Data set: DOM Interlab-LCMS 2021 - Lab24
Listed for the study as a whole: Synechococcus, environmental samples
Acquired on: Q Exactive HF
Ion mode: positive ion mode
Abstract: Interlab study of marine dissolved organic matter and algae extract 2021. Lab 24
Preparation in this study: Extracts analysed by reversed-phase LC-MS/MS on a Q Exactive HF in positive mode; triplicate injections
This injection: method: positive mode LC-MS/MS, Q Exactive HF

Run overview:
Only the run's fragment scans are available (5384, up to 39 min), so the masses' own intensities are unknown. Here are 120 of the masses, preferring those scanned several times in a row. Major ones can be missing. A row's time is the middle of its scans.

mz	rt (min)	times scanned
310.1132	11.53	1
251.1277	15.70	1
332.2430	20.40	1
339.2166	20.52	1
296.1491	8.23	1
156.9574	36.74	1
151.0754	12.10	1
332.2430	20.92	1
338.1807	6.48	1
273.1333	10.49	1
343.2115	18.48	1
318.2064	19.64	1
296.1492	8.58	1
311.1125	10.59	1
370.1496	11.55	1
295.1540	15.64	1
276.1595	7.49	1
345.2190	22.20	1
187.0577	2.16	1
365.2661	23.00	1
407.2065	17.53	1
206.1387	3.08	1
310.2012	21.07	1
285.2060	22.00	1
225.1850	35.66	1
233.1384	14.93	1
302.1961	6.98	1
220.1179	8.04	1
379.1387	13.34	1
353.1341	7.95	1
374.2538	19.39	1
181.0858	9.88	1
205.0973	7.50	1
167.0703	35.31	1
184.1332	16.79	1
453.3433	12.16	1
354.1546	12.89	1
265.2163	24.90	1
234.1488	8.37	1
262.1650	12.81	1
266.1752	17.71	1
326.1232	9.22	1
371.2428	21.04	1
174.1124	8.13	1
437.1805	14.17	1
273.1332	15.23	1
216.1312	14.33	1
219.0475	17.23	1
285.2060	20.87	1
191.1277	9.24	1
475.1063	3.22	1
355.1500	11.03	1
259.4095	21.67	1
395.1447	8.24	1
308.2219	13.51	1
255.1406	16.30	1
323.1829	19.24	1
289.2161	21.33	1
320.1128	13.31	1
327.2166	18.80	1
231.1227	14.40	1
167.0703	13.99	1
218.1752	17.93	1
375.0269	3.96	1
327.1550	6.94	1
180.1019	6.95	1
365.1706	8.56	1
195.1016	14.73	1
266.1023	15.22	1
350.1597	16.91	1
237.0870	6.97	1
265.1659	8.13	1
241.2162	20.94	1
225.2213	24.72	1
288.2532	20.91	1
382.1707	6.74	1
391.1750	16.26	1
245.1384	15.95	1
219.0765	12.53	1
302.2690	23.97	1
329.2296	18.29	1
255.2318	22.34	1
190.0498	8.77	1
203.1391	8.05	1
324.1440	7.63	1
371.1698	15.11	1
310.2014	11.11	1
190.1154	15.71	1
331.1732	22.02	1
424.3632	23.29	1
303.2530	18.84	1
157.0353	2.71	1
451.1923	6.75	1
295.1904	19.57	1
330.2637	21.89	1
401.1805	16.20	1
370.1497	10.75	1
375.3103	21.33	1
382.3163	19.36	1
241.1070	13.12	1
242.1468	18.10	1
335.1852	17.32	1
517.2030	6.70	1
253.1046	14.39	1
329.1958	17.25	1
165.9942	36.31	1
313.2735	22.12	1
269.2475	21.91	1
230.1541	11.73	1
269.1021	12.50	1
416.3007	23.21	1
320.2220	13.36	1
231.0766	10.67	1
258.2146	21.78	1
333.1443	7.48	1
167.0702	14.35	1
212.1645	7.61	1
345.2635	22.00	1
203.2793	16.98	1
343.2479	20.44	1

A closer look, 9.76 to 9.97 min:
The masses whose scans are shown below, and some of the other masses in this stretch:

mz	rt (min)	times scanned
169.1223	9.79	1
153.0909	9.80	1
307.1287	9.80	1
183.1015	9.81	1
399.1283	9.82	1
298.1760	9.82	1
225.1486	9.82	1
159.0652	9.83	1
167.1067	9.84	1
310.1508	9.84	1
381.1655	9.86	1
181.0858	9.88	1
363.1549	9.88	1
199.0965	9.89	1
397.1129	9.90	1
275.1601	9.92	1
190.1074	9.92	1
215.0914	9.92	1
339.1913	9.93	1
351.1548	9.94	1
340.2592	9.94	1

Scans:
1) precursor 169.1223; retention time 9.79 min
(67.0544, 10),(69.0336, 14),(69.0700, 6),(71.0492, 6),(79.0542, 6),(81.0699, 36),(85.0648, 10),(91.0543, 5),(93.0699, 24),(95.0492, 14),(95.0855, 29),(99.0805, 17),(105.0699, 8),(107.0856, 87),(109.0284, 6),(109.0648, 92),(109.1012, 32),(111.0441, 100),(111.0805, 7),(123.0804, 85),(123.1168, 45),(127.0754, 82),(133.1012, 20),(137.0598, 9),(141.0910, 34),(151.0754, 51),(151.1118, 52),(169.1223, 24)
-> Ion formula C10H17O2+; adduct and structure open. Confidence 1.00.
Peak assignments:
67.0544 C5H7+
69.0336 C4H5O+
69.0700 C5H9+
71.0492 C4H7O+ (C6H10O lost)
79.0542 C6H7+ (C4H10O2 lost)
81.0699 C6H9+ (C4H8O2 lost)
85.0648 C5H9O+ (C5H8O lost)
91.0543 C7H7+
93.0699 C7H9+ (C3H8O2 lost)
95.0492 C6H7O+ (C4H10O lost)
95.0855 C7H11+ (C3H6O2 lost)
99.0805 C6H11O+ (C4H6O lost)
105.0699 C8H9+
107.0856 C8H11+ (C2H6O2 lost)
109.0648 C7H9O+ (C3H8O lost)
109.1012 C8H13+ (C2H4O2 lost)
111.0441 C6H7O2+ (C4H10 lost)
111.0805 C7H11O+ (C3H6O lost)
123.0804 C8H11O+ (C2H6O lost)
123.1168 C9H15+ (CH2O2 lost)
127.0754 C7H11O2+ (C3H6 lost)
133.1012 C10H13+ (2 H2O lost)
141.0910 C8H13O2+ (C2H4 lost)
151.1118 C10H15O+ (H2O lost)
169.1223 C10H17O2+ precursor

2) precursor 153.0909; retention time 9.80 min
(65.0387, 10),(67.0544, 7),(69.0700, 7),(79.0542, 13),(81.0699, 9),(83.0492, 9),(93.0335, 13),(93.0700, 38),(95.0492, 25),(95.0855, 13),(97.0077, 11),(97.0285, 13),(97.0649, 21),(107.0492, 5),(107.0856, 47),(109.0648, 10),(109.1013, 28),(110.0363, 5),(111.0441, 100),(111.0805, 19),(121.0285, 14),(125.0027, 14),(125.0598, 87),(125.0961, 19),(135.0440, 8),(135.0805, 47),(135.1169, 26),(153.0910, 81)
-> Ion formula C9H13O2+; adduct and structure open. Confidence 1.00.
Peak assignments:
65.0387 C5H5+ (C4H8O2 lost)
67.0544 C5H7+ (C4H6O2 lost)
69.0700 C5H9+ (C4H4O2 lost)
79.0542 C6H7+ (C3H6O2 lost)
81.0699 C6H9+ (C3H4O2 lost)
83.0492 C5H7O+ (C4H6O lost)
93.0335 C6H5O+ (C3H8O lost)
93.0700 C7H9+ (C2H4O2 lost)
95.0492 C6H7O+ (C3H6O lost)
95.0855 C7H11+ (C2H2O2 lost)
97.0285 C5H5O2+ (C4H8 lost)
97.0649 C6H9O+ (C3H4O lost)
107.0492 C7H7O+ (C2H6O lost)
107.0856 C8H11+ (CH2O2 lost)
109.0648 C7H9O+ (C2H4O lost)
109.1013 C8H13+ (CO2 lost)
111.0441 C6H7O2+ (C3H6 lost)
111.0805 C7H11O+ (C2H2O lost)
125.0598 C7H9O2+ (C2H4 lost)
125.0961 C8H13O+ (CO lost)
135.0805 C9H11O+ (H2O lost)
153.0910 C9H13O2+ precursor

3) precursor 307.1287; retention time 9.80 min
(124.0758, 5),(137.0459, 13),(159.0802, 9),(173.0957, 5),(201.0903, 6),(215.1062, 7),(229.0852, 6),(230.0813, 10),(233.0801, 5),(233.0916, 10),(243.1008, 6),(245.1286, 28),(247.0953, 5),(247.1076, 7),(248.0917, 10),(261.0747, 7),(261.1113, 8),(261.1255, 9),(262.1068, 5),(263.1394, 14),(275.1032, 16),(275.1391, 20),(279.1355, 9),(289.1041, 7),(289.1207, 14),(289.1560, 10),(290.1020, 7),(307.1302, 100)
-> Ion formula C15H19N2O5+; adduct and structure open. Confidence 0.99.
Peak assignments:
124.0758 C7H10NO+
159.0802 C11H11O+
173.0957 C12H13O+
201.0903 C13H13O2+
215.1062 C14H15O2+ (CH4N2O3 lost)
229.0852 C14H13O3+ (CH6N2O2 lost)
230.0813 C13H12NO3+ (C2H7NO2 lost)
233.0801 C13H13O4+ (C2H6N2O lost)
233.0916 C12H13N2O3+ (C3H6O2 lost)
245.1286 C14H17N2O2+ (CH2O3 lost)
247.1076 C13H15N2O3+ (C2H4O2 lost)
248.0917 C13H14NO4+ (C2H5NO lost)
262.1068 C14H16NO4+ (CH3NO lost)
263.1394 C14H19N2O3+ (CO2 lost)
275.1032 C14H15N2O4+ (CH4O lost)
290.1020 C15H16NO5+ (NH3 lost)
307.1302 C15H19N2O5+ precursor

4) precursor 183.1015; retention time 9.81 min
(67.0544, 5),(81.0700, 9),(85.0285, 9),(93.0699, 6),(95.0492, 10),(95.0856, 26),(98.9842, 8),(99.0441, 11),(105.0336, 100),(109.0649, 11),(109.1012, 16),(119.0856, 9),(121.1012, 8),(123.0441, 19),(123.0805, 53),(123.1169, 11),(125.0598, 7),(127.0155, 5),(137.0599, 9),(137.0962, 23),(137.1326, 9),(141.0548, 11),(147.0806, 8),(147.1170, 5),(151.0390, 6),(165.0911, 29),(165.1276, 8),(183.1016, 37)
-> Ion C10H15O3+, likely [M+H]+ of C10H14O3; structure open. Confidence 0.79.
Peak assignments:
67.0544 C5H7+
81.0700 C6H9+
85.0285 C4H5O2+ (C6H10O lost)
93.0699 C7H9+ (C3H6O3 lost)
95.0492 C6H7O+ (C4H8O2 lost)
95.0856 C7H11+ (C3H4O3 lost)
99.0441 C5H7O2+ (C5H8O lost)
105.0336 C7H5O+
109.0649 C7H9O+ (C3H6O2 lost)
109.1012 C8H13+ (C2H2O3 lost)
119.0856 C9H11+ (CH2O2 + H2O lost)
121.1012 C9H13+ (CH2O3 lost)
123.0441 C7H7O2+ (C3H8O lost)
123.0805 C8H11O+ (C2H4O2 lost)
125.0598 C7H9O2+ (C3H6O lost)
137.0599 C8H9O2+ (C2H6O lost)
137.0962 C9H13O+ (CH2O2 lost)
141.0548 C7H9O3+ (C3H6 lost)
147.0806 C10H11O+ (2 H2O lost)
165.0911 C10H13O2+ (H2O lost)
183.1016 C10H15O3+ precursor

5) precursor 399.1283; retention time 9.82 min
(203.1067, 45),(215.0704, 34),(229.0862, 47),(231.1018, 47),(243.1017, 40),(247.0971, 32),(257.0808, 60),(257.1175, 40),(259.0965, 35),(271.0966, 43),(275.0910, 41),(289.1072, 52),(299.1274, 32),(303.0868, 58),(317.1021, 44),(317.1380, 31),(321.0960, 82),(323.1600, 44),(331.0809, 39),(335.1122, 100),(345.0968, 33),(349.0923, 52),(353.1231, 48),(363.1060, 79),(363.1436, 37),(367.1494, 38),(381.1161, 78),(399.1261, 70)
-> Ion C18H23O10+, likely [M+H]+ of C18H22O10; structure open. Confidence 0.94.
Peak assignments:
203.1067 C13H15O2+
215.0704 C13H11O3+
229.0862 C14H13O3+
231.1018 C14H15O3+
243.1017 C15H15O3+
247.0971 C14H15O4+
257.0808 C15H13O4+
257.1175 C16H17O3+
259.0965 C15H15O4+
271.0966 C16H15O4+
275.0910 C15H15O5+
289.1072 C16H17O5+
303.0868 C16H15O6+
317.1021 C17H17O6+
331.0809 C17H15O7+
335.1122 C17H19O7+ (CH2O2 + H2O lost)
345.0968 C18H17O7+ (3 H2O lost)
349.0923 C17H17O8+
353.1231 C17H21O8+ (CH2O2 lost)
399.1261 C18H23O10+ precursor

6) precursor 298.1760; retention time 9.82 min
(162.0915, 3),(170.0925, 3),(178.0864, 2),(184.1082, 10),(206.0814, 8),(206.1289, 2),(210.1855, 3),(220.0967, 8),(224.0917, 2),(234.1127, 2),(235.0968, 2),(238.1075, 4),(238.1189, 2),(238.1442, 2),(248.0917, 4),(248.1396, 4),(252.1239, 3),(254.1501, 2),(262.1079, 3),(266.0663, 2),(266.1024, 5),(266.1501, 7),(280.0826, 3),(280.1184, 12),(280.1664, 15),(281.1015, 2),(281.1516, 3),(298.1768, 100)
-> Ion formula probably C14H24N3O4+. Another ion of the same compound would help confirm this. Confidence 0.65.
Peak assignments:
162.0915 C10H12NO+
170.0925 C7H12N3O2+
178.0864 C10H12NO2+
184.1082 C8H14N3O2+
206.0814 C11H12NO3+
206.1289 C11H16N3O+ (C3H8O3 lost)
210.1855 C13H24NO+ (CN2O3 lost)
220.0967 C12H14NO3+
224.0917 C11H14NO4+ (C3H10N2 lost)
234.1127 C13H16NO3+
238.1075 C12H16NO4+ (C2H8N2 lost)
238.1189 C11H16N3O3+ (C3H8O lost)
238.1442 C13H20NO3+ (CH4N2O lost)
248.1396 C13H18N3O2+
252.1239 C13H18NO4+ (CH6N2 lost)
254.1501 C12H20N3O3+ (C2H4O lost)
266.1501 C13H20N3O3+ (CH4O lost)
280.1664 C14H22N3O3+ (H2O lost)
298.1768 C14H24N3O4+ precursor

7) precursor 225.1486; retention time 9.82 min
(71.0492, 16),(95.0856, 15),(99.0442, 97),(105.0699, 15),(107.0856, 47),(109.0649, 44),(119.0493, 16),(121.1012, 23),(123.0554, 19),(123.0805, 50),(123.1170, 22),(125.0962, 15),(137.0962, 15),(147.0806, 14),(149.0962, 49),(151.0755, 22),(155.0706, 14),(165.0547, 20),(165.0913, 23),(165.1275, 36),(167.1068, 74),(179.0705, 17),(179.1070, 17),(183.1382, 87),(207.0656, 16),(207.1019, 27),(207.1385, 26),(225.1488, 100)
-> Ion formula C13H21O3+; adduct and structure open. Confidence 1.00.
Peak assignments:
71.0492 C4H7O+
95.0856 C7H11+
99.0442 C5H7O2+
105.0699 C8H9+
107.0856 C8H11+
109.0649 C7H9O+
119.0493 C8H7O+
121.1012 C9H13+
123.0805 C8H11O+
123.1170 C9H15+
125.0962 C8H13O+
137.0962 C9H13O+ (C4H8O2 lost)
147.0806 C10H11O+
149.0962 C10H13O+ (C3H8O2 lost)
151.0755 C9H11O2+ (C4H10O lost)
155.0706 C8H11O3+ (C5H10 lost)
165.0913 C10H13O2+ (C3H8O lost)
165.1275 C11H17O+ (C2H4O2 lost)
167.1068 C10H15O2+ (C3H6O lost)
179.1070 C11H15O2+ (C2H6O lost)
183.1382 C11H19O2+ (C2H2O lost)
207.1385 C13H19O2+ (H2O lost)
225.1488 C13H21O3+ precursor

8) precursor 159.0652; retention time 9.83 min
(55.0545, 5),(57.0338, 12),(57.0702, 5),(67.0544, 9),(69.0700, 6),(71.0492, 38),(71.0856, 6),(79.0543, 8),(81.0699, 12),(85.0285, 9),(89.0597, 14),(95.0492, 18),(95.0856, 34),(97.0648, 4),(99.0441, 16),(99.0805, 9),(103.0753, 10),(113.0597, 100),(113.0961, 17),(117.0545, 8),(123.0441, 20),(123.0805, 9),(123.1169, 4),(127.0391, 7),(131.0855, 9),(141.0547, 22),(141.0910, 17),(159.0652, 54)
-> Ion C7H11O4+, likely [M+H]+ of C7H10O4; structure open. Confidence 0.88.
Peak assignments:
55.0545 C4H7+
57.0338 C3H5O+
57.0702 C4H9+
67.0544 C5H7+ (C2H4O4 lost)
69.0700 C5H9+ (C2H2O4 lost)
71.0492 C4H7O+ (C3H4O3 lost)
71.0856 C5H11+ (C2O4 lost)
79.0543 C6H7+ (CH4O4 lost)
81.0699 C6H9+ (CH2O4 lost)
85.0285 C4H5O2+ (C3H6O2 lost)
89.0597 C4H9O2+ (C3H2O2 lost)
95.0492 C6H7O+ (CH2O2 + H2O lost)
99.0441 C5H7O2+ (C2H4O2 lost)
103.0753 C5H11O2+ (C2O2 lost)
113.0597 C6H9O2+ (CH2O2 lost)
117.0545 C5H9O3+ (C2H2O lost)
123.0441 C7H7O2+ (2 H2O lost)
127.0391 C6H7O3+ (CH4O lost)
141.0547 C7H9O3+ (H2O lost)
159.0652 C7H11O4+ precursor

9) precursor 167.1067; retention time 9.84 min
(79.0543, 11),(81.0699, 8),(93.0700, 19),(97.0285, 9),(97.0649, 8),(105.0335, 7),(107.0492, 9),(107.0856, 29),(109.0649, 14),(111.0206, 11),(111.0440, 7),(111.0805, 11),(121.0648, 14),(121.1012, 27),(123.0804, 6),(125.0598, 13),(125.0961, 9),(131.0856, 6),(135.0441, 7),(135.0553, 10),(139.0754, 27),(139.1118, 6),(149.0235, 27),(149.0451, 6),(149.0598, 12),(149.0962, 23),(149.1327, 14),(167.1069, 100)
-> Ion formula C10H15O2+; adduct and structure open. Confidence 1.00.
Peak assignments:
79.0543 C6H7+ (C4H8O2 lost)
81.0699 C6H9+ (C4H6O2 lost)
93.0700 C7H9+ (C3H6O2 lost)
97.0285 C5H5O2+ (C5H10 lost)
97.0649 C6H9O+ (C4H6O lost)
105.0335 C7H5O+
107.0492 C7H7O+ (C3H8O lost)
107.0856 C8H11+ (C2H4O2 lost)
109.0649 C7H9O+ (C3H6O lost)
111.0440 C6H7O2+ (C4H8 lost)
111.0805 C7H11O+ (C3H4O lost)
121.0648 C8H9O+ (C2H6O lost)
121.1012 C9H13+ (CH2O2 lost)
123.0804 C8H11O+ (C2H4O lost)
125.0598 C7H9O2+ (C3H6 lost)
125.0961 C8H13O+ (C2H2O lost)
131.0856 C10H11+ (2 H2O lost)
139.0754 C8H11O2+ (C2H4 lost)
139.1118 C9H15O+ (CO lost)
149.0962 C10H13O+ (H2O lost)
167.1069 C10H15O2+ precursor

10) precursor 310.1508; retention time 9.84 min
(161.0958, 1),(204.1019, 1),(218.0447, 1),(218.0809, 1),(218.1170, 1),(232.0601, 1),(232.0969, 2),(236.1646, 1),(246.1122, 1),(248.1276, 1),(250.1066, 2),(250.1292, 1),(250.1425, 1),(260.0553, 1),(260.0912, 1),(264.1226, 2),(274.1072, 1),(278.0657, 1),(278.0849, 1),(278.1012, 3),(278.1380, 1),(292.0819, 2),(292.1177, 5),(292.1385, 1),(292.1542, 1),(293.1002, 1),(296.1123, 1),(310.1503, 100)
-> Reads as calcium adduct ion (CaC15H28NOS+). Confidence 0.64.

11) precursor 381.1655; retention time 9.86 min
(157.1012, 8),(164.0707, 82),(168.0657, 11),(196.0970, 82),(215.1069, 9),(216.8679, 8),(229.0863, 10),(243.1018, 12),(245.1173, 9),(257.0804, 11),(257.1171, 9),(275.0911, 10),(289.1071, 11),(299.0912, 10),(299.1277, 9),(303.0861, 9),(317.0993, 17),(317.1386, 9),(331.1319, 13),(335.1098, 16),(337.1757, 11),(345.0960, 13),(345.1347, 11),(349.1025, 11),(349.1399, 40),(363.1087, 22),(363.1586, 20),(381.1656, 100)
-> Ion formula C18H25N2O7+; adduct and structure open. Another ion of the same compound would help confirm this. Confidence 0.96.
Peak assignments:
157.1012 C12H13+
164.0707 C9H10NO2+
168.0657 C8H10NO3+
196.0970 C10H14NO3+
215.1069 C14H15O2+
229.0863 C14H13O3+
243.1018 C15H15O3+
245.1173 C15H17O3+
257.0804 C15H13O4+
257.1171 C16H17O3+
275.0911 C15H15O5+
289.1071 C16H17O5+ (C2H8N2O2 lost)
299.0912 C17H15O5+
303.0861 C16H15O6+
337.1757 C17H25N2O5+ (CO2 lost)
349.1399 C17H21N2O6+ (CH4O lost)
381.1656 C18H25N2O7+ precursor

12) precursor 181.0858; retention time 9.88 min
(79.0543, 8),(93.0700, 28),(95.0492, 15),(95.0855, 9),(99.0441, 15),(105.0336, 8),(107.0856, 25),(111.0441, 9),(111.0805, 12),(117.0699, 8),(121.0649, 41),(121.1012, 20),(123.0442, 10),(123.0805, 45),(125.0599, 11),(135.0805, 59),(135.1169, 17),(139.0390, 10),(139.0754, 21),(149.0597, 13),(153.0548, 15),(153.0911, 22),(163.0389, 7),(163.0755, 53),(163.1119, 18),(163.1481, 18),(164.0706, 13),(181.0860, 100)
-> Ion formula C10H13O3+; adduct and structure open. Confidence 1.00.
Peak assignments:
79.0543 C6H7+
93.0700 C7H9+ (C3H4O3 lost)
95.0492 C6H7O+ (C4H6O2 lost)
95.0855 C7H11+ (C3H2O3 lost)
99.0441 C5H7O2+ (C5H6O lost)
105.0336 C7H5O+ (C3H8O2 lost)
107.0856 C8H11+ (C2H2O3 lost)
111.0441 C6H7O2+ (C4H6O lost)
111.0805 C7H11O+ (C3H2O2 lost)
117.0699 C9H9+ (CH2O2 + H2O lost)
121.0649 C8H9O+ (C2H4O2 lost)
123.0442 C7H7O2+ (C3H6O lost)
123.0805 C8H11O+ (C2H2O2 lost)
125.0599 C7H9O2+ (C3H4O lost)
135.0805 C9H11O+ (CH2O2 lost)
139.0390 C7H7O3+ (C3H6 lost)
139.0754 C8H11O2+ (C2H2O lost)
149.0597 C9H9O2+ (CH4O lost)
153.0548 C8H9O3+ (C2H4 lost)
153.0911 C9H13O2+ (CO lost)
163.0755 C10H11O2+ (H2O lost)
181.0860 C10H13O3+ precursor

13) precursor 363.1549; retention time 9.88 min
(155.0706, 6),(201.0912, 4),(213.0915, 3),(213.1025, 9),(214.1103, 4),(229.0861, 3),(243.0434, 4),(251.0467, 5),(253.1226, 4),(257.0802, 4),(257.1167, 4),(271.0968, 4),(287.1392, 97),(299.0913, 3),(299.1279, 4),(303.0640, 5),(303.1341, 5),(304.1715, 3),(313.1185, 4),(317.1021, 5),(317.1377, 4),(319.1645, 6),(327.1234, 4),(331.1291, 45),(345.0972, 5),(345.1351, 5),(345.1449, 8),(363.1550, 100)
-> Ion C18H23N2O6+, likely [M+H]+ of C18H22N2O6; structure open. Confidence 0.88.
Peak assignments:
155.0706 C8H11O3+
213.1025 C13H13N2O+
257.1167 C16H17O3+
271.0968 C16H15O4+ (C2H8N2O2 lost)
287.1392 C16H19N2O3+ (C2H4O3 lost)
303.1341 C16H19N2O4+ (C2H4O2 lost)
313.1185 C17H17N2O4+
317.1021 C17H17O6+ (CH6N2 lost)
319.1645 C17H23N2O4+ (CO2 lost)
331.1291 C17H19N2O5+ (CH4O lost)
345.1449 C18H21N2O5+ (H2O lost)
363.1550 C18H23N2O6+ precursor

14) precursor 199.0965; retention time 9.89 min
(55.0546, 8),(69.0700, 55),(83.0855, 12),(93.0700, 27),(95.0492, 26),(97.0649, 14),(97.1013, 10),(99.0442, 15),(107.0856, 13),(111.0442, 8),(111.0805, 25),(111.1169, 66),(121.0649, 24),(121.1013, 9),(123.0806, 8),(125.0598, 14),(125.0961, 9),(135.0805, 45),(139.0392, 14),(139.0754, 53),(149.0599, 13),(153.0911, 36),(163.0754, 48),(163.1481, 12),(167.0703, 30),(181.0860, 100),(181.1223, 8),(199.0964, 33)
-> Ion C10H15O4+, likely [M+H]+ of C10H14O4; structure open. Confidence 0.76.
Peak assignments:
55.0546 C4H7+
69.0700 C5H9+
83.0855 C6H11+
93.0700 C7H9+
95.0492 C6H7O+
97.0649 C6H9O+
97.1013 C7H13+
99.0442 C5H7O2+
107.0856 C8H11+ (C2H4O4 lost)
111.0442 C6H7O2+ (C4H8O2 lost)
111.0805 C7H11O+ (C3H4O3 lost)
111.1169 C8H15+ (C2O4 lost)
121.0649 C8H9O+ (C2H6O3 lost)
121.1013 C9H13+ (CH2O4 lost)
123.0806 C8H11O+ (C2H4O3 lost)
125.0598 C7H9O2+ (C3H6O2 lost)
125.0961 C8H13O+ (C2H2O3 lost)
135.0805 C9H11O+ (CH2O2 + H2O lost)
139.0392 C7H7O3+ (C3H8O lost)
139.0754 C8H11O2+ (C2H4O2 lost)
149.0599 C9H9O2+
153.0911 C9H13O2+ (CH2O2 lost)
163.0754 C10H11O2+ (2 H2O lost)
167.0703 C9H11O3+ (CH4O lost)
181.0860 C10H13O3+ (H2O lost)
199.0964 C10H15O4+ precursor

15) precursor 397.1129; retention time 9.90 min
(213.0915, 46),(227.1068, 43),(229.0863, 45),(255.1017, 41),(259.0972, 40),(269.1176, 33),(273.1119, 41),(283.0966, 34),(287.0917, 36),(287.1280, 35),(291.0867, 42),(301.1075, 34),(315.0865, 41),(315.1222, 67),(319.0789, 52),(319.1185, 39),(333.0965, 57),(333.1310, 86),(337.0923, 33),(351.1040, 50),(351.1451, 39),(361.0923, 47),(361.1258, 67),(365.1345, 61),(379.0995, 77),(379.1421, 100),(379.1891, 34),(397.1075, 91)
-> Ion C18H21O10+, likely [M+H]+ of C18H20O10; structure open. Confidence 0.87.
Peak assignments:
213.0915 C14H13O2+
227.1068 C15H15O2+
229.0863 C14H13O3+
255.1017 C16H15O3+
259.0972 C15H15O4+
273.1119 C16H17O4+
283.0966 C17H15O4+
287.0917 C16H15O5+
291.0867 C15H15O6+
301.1075 C17H17O5+ (CH4O5 lost)
315.0865 C17H15O6+
319.1185 C17H19O6+ (CH2O4 lost)
333.0965 C17H17O7+ (CH2O2 + H2O lost)
337.0923 C16H17O8+ (C2H4O2 lost)
361.0923 C18H17O8+ (2 H2O lost)

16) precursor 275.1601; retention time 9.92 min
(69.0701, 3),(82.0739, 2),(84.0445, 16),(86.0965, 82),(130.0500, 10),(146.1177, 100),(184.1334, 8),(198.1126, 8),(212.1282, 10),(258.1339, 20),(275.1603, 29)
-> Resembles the [M+H]+ spectrum of gamma-Glutamylleucine (CC(C)CC(NC(=O)CCC(N)C(=O)O)C(=O)O, m/z 261.1445); the precursor differs by +CH2. Likely C12H22N2O5, observed as [M+H]+. Reads as one more CH2 (methylated form or homolog).
Peak assignments:
84.0445 C4H6NO+
86.0965 C5H12N+
130.0500 C5H8NO3+
146.1177 C7H16NO2+
184.1334 C10H18NO2+ (C2H5NO3 lost)
198.1126 C10H16NO3+ (C2H7NO2 lost)
212.1282 C11H18NO3+ (CH5NO2 lost)
258.1339 C12H20NO5+ (NH3 lost)
275.1603 C12H23N2O5+ precursor

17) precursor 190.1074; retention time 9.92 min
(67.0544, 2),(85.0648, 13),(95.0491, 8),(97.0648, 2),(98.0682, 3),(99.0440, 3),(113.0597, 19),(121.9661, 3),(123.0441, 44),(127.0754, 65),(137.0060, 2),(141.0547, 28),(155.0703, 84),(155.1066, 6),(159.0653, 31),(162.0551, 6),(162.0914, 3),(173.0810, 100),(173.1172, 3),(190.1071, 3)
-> Ion formula C8H16NO4+; adduct and structure open. Confidence 1.00.
Peak assignments:
85.0648 C5H9O+
95.0491 C6H7O+
113.0597 C6H9O2+ (C2H7NO2 lost)
123.0441 C7H7O2+
127.0754 C7H11O2+ (CH5NO2 lost)
141.0547 C7H9O3+
155.0703 C8H11O3+ (H2O + NH3 lost)
159.0653 C7H11O4+ (CH5N lost)
173.0810 C8H13O4+ (NH3 lost)
190.1071 C8H16NO4+ precursor

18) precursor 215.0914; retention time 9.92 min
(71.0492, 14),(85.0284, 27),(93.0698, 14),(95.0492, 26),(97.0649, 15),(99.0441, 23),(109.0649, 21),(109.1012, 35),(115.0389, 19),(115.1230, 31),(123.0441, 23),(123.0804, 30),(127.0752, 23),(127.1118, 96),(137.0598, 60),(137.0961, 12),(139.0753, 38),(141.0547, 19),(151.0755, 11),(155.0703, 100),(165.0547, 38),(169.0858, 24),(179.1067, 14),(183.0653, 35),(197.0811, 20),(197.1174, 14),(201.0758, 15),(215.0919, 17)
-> Ion formula C10H15O5+; adduct and structure open. Confidence 1.00.
Peak assignments:
71.0492 C4H7O+
85.0284 C4H5O2+
93.0698 C7H9+
95.0492 C6H7O+
97.0649 C6H9O+
99.0441 C5H7O2+
109.0649 C7H9O+
109.1012 C8H13+
115.0389 C5H7O3+
123.0441 C7H7O2+ (C3H8O3 lost)
123.0804 C8H11O+ (C2H4O4 lost)
127.0752 C7H11O2+ (C3H4O3 lost)
127.1118 C8H15O+ (C2O4 lost)
137.0598 C8H9O2+ (C2H6O3 lost)
137.0961 C9H13O+ (CH2O4 lost)
139.0753 C8H11O2+ (C2H4O3 lost)
141.0547 C7H9O3+ (C3H6O2 lost)
151.0755 C9H11O2+ (CH2O2 + H2O lost)
155.0703 C8H11O3+ (C2H4O2 lost)
165.0547 C9H9O3+
169.0858 C9H13O3+ (CH2O2 lost)
183.0653 C9H11O4+ (CH4O lost)
197.0811 C10H13O4+ (H2O lost)
201.0758 C9H13O5+ (CH2 lost)
215.0919 C10H15O5+ precursor

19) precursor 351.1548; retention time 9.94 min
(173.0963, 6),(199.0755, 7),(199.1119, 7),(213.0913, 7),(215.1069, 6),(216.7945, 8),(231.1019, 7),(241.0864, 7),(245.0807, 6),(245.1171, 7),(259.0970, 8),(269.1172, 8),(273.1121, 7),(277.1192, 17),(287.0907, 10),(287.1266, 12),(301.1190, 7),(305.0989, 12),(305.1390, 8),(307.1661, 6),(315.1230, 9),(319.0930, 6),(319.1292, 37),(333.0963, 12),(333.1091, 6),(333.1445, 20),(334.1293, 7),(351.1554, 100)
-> Ion formula probably C17H23N2O6+. Another ion of the same compound would help confirm this. Confidence 0.62.
Peak assignments:
173.0963 C12H13O+
199.0755 C13H11O2+
199.1119 C14H15O+
213.0913 C14H13O2+
215.1069 C14H15O2+
231.1019 C14H15O3+
241.0864 C15H13O3+
245.0807 C14H13O4+
245.1171 C15H17O3+
259.0970 C15H15O4+ (C2H8N2O2 lost)
273.1121 C16H17O4+ (CH6N2O2 lost)
277.1192 C14H17N2O4+ (C3H6O2 lost)
287.0907 C16H15O5+
301.1190 C16H17N2O4+
307.1661 C16H23N2O4+ (CO2 lost)
319.1292 C16H19N2O5+ (CH4O lost)
333.1445 C17H21N2O5+ (H2O lost)
334.1293 C17H20NO6+ (NH3 lost)
351.1554 C17H23N2O6+ precursor

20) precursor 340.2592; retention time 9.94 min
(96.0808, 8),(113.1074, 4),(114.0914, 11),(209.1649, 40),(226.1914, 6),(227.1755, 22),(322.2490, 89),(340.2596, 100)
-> Ion formula C18H34N3O3+; adduct and structure open. Confidence 0.99. Class: Lactams.
Peak assignments:
96.0808 C6H10N+
113.1074 C6H13N2+
114.0914 C6H12NO+
209.1649 C12H21N2O+
226.1914 C12H24N3O+
227.1755 C12H23N2O2+
322.2490 C18H32N3O2+ (H2O lost)
340.2596 C18H34N3O3+ precursor

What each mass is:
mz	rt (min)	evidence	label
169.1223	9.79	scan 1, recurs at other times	C10H17O2+ (perhaps background, or a peak's tail)
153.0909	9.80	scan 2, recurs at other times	C9H13O2+ (perhaps background, or a peak's tail)
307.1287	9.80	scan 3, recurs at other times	C15H19N2O5+ (perhaps background, or a peak's tail)
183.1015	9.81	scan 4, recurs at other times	probably C10H14O3 [M+H]+ (perhaps background, or a peak's tail)
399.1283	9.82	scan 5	probably C18H22O10 [M+H]+
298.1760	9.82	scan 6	tentatively C14H24N3O4+
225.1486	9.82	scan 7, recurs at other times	C13H21O3+ (perhaps background, or a peak's tail)
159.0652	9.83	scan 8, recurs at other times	probably C7H10O4 [M+H]+ (perhaps background, or a peak's tail)
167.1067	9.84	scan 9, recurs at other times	C10H15O2+ (perhaps background, or a peak's tail)
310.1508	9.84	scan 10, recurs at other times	probably a calcium adduct ion (perhaps background, or a peak's tail)
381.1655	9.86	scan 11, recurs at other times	probably C18H25N2O7+ (perhaps background, or a peak's tail)
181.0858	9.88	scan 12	C10H13O3+
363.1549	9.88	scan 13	probably C18H22N2O6 [M+H]+
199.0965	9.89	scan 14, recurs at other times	probably C10H14O4 [M+H]+ (perhaps background, or a peak's tail)
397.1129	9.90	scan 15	probably C18H20O10 [M+H]+
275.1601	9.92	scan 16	probably C12H22N2O5 [M+H]+
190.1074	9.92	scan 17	C8H16NO4+
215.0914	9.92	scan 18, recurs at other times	C10H15O5+ (perhaps background, or a peak's tail)
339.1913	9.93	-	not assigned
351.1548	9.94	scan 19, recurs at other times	tentatively C17H23N2O6+ (perhaps background, or a peak's tail)
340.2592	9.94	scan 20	C18H34N3O3+